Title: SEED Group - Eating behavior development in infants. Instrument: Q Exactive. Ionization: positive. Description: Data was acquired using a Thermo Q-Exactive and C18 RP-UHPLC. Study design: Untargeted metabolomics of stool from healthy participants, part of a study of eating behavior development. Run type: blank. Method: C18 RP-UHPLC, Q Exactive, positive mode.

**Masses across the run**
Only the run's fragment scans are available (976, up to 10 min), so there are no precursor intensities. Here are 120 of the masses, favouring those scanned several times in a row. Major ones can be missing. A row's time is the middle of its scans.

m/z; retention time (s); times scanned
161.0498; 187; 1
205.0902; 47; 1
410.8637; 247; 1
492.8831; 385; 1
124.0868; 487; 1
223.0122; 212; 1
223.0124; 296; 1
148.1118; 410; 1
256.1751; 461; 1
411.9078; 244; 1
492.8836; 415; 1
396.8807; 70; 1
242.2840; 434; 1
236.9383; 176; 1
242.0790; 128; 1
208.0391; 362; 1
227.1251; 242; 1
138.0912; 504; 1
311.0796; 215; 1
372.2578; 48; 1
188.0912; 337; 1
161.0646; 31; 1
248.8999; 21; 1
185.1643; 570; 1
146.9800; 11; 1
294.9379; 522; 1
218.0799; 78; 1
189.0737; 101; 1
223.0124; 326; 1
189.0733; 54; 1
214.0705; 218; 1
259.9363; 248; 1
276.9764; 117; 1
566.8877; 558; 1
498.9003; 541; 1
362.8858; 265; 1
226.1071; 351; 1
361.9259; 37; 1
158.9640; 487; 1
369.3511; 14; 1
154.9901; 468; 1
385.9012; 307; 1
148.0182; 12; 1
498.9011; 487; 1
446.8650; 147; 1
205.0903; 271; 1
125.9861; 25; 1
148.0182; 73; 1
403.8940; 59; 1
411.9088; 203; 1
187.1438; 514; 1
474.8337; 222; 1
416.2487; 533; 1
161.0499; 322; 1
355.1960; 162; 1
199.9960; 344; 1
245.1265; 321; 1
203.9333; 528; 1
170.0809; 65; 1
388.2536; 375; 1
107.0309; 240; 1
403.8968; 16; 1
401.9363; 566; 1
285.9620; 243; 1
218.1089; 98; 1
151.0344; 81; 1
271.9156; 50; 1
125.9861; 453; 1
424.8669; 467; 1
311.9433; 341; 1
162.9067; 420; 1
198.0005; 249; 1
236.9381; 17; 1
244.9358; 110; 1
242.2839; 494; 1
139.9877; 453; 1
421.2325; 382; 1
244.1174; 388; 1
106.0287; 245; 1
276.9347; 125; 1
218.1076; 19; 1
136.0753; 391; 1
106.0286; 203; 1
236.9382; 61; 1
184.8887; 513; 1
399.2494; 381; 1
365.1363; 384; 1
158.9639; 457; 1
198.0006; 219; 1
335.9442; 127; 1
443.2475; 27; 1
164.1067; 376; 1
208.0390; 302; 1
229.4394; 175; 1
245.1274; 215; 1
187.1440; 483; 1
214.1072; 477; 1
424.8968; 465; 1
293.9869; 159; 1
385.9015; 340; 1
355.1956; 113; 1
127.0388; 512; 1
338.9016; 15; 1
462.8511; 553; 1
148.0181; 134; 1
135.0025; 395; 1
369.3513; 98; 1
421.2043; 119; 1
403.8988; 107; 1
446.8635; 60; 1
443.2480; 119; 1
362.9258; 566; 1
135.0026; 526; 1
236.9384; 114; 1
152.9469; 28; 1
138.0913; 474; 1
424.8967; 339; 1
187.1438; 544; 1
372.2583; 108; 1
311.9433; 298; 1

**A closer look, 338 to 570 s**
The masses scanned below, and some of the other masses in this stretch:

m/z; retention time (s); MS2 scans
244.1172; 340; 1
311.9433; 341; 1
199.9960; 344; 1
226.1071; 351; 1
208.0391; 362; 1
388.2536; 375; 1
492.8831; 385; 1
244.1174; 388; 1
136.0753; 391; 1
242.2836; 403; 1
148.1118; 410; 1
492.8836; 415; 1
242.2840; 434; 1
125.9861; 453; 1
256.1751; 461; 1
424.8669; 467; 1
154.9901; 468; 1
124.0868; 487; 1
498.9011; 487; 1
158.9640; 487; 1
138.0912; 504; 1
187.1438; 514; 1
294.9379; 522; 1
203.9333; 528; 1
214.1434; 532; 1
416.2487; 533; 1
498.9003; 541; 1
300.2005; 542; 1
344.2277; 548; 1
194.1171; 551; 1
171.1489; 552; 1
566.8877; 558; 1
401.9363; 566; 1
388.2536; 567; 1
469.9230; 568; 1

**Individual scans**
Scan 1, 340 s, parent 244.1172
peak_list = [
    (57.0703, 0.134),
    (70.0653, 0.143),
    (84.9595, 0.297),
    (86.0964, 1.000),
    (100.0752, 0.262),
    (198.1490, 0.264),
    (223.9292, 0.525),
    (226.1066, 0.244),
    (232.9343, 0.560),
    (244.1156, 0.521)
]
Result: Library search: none. No confident formula. Precursor loses H2O to 226.1066. Fragments with one fitting formula: 86.0964 C5H12N+, 70.0653 C4H8N+, 57.0703 C4H9+.

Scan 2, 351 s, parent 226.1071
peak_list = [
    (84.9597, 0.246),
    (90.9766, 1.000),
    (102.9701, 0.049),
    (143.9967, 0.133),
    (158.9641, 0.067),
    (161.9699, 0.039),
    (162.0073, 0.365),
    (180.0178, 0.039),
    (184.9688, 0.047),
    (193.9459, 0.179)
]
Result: Ion formula probably C11H16NO4+. This spectrum alone may not be enough to confirm it. Much of the strong signal is not assigned to this ion.

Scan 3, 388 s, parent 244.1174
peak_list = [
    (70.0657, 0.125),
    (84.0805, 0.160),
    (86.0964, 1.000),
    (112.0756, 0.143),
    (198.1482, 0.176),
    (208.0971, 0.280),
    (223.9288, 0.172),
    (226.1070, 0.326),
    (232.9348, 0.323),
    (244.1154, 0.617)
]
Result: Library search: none. No confident formula. Precursor loses H2O to 226.1070, 2 H2O to 208.0971, C5H8O4 to 112.0756. Fragments with one fitting formula: 112.0756 C6H10NO+, 86.0964 C5H12N+, 84.0805 C5H10N+, 70.0657 C4H8N+.

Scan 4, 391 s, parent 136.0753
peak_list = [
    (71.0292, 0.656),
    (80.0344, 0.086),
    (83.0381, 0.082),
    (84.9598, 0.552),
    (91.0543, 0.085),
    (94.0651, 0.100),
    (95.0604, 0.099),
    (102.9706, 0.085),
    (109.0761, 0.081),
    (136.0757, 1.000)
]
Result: Ion formula probably C8H10NO+.

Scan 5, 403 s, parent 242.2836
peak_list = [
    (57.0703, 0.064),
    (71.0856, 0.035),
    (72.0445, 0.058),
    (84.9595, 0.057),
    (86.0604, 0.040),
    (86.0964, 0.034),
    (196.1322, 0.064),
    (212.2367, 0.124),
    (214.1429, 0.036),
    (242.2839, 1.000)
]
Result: The ion is C16H36N+.

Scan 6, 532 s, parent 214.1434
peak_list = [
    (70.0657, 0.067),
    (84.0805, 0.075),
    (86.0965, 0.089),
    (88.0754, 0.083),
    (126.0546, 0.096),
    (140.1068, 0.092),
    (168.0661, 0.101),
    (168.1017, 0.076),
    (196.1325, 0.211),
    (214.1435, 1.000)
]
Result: The ion is C11H20NO3+.
Chance of each structure for C11H19NO3 [M+H]+:
tert-butyl 3-formylpiperidine-1-carboxylate, CC(C)(C)OC(=O)N1CCCC(C=O)C1, p=0.28
something else, p=0.72
Fragment ions:
214.1435: C11H20NO3+ (precursor)
196.1325: C11H18NO2+
168.1017: C9H14NO2+
140.1068: C8H14NO+
126.0546: C6H8NO2+
88.0754: C4H10NO+
86.0965: C5H12N+
84.0805: C5H10N+
70.0657: C4H8N+

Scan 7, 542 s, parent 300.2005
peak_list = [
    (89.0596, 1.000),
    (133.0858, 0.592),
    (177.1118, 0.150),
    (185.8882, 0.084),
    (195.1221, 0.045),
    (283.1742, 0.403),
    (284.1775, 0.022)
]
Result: C12H26O7, seen as [M+NH4]+; assigned to Hexaethylene glycol, OCCOCCOCCOCCOCCOCCO. Likely class: Organooxygen compounds.
Chance of each structure for C12H26O7 [M+NH4]+:
Hexaethylene glycol, OCCOCCOCCOCCOCCOCCO, p=0.93
something else, p=0.07
Fragment ions:
283.1742: C12H27O7+
195.1221: C8H19O5+
133.0858: C6H13O3+
89.0596: C4H9O2+

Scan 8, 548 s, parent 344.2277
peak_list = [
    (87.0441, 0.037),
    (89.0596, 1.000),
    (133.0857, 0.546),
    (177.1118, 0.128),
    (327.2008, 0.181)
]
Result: C14H30O8, seen as [M+NH4]+; assigned to heptaethylene glycol, OCCOCCOCCOCCOCCOCCOCCO. Likely class: Organooxygen compounds.
Chance of each structure for C14H30O8 [M+NH4]+:
heptaethylene glycol, OCCOCCOCCOCCOCCOCCOCCO, p=0.96
something else, p=0.04
Fragment ions:
327.2008: C14H31O8+
177.1118: C8H17O4+
133.0857: C6H13O3+
89.0596: C4H9O2+

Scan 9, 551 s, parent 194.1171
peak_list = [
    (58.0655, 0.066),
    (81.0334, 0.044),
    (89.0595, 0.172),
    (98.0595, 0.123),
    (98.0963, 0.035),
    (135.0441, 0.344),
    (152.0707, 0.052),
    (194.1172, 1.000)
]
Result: The ion is C11H16NO2+.
Chance of each structure for C11H16NO2 [M]+:
C[N+](C)(C)CC(=O)c1ccc(O)cc1 (in silico), p=0.06
(4-carboxyphenyl)methyl-trimethylazanium, C[N+](C)(C)Cc1ccc(C(=O)O)cc1, p=0.04
something else, p=0.90
Fragment ions:
194.1172: C11H16NO2+ (precursor)
152.0707: C8H10NO2+
135.0441: C8H7O2+
98.0963: C6H12N+
98.0595: C5H8NO+
81.0334: C5H5O+
58.0655: C3H8N+

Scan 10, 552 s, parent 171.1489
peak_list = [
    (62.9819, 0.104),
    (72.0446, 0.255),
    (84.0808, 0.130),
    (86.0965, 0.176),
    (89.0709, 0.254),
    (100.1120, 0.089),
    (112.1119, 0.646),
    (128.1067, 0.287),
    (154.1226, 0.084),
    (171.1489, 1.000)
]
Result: C9H19N2O+; most likely C9H18N2O as [M+H]+. No structure assigned.
Fragment ions:
171.1489: C9H19N2O+ (precursor)
154.1226: C9H16NO+
128.1067: C7H14NO+
112.1119: C7H14N+
100.1120: C6H14N+
89.0709: C3H9N2O+
86.0965: C5H12N+
84.0808: C5H10N+
72.0446: C3H6NO+

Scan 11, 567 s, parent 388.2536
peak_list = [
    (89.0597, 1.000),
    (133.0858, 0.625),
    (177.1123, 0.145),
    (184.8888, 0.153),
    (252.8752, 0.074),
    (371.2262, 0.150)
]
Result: C16H34O9, seen as [M+NH4]+; assigned to Octaethylene glycol, OCCOCCOCCOCCOCCOCCOCCOCCO. Likely class: Organooxygen compounds.
Chance of each structure for C16H34O9 [M+NH4]+:
Octaethylene glycol, OCCOCCOCCOCCOCCOCCOCCOCCO, p=0.91
something else, p=0.09
Fragment ions:
371.2262: C16H35O9+
177.1123: C8H17O4+
133.0858: C6H13O3+
89.0597: C4H9O2+

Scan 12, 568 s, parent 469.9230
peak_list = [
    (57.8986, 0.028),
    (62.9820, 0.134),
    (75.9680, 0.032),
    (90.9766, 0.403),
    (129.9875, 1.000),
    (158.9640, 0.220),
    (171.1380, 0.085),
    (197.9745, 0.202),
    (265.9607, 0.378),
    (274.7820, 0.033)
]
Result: Likely inorganic or metal-containing ion.

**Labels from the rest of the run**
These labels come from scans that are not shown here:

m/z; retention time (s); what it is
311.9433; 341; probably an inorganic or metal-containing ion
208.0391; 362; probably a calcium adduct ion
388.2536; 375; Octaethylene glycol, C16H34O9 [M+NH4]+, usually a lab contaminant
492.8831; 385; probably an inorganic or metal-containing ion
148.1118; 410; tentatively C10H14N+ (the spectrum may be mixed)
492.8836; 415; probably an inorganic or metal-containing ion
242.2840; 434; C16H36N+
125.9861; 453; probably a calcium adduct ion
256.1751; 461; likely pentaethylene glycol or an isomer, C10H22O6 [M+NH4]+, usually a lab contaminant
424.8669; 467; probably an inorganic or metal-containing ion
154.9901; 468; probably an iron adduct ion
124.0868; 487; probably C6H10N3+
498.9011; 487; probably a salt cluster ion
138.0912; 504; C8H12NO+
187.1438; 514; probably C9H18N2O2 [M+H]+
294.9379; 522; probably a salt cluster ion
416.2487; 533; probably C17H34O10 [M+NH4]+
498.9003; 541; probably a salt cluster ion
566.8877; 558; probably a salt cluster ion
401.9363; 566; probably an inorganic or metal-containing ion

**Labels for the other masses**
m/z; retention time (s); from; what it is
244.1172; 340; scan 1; unknown
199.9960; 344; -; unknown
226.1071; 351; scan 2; tentatively C11H16NO4+ (the spectrum may be mixed)
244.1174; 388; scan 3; unknown
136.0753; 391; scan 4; tentatively C8H10NO+
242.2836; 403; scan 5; probably C16H36N+
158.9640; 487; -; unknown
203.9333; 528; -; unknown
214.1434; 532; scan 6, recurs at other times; C11H20NO3+ (perhaps background, or a peak's tail)
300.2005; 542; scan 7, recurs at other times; Hexaethylene glycol, C12H26O7 [M+NH4]+, usually a lab contaminant (perhaps background, or a peak's tail)
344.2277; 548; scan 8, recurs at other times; heptaethylene glycol, C14H30O8 [M+NH4]+, usually a lab contaminant (perhaps background, or a peak's tail)
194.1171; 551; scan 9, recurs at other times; C11H16NO2+ (perhaps background, or a peak's tail)
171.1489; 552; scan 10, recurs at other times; probably C9H18N2O [M+H]+ (perhaps background, or a peak's tail)
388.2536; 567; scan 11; Octaethylene glycol, C16H34O9 [M+NH4]+, usually a lab contaminant
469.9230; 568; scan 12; probably an inorganic or metal-containing ion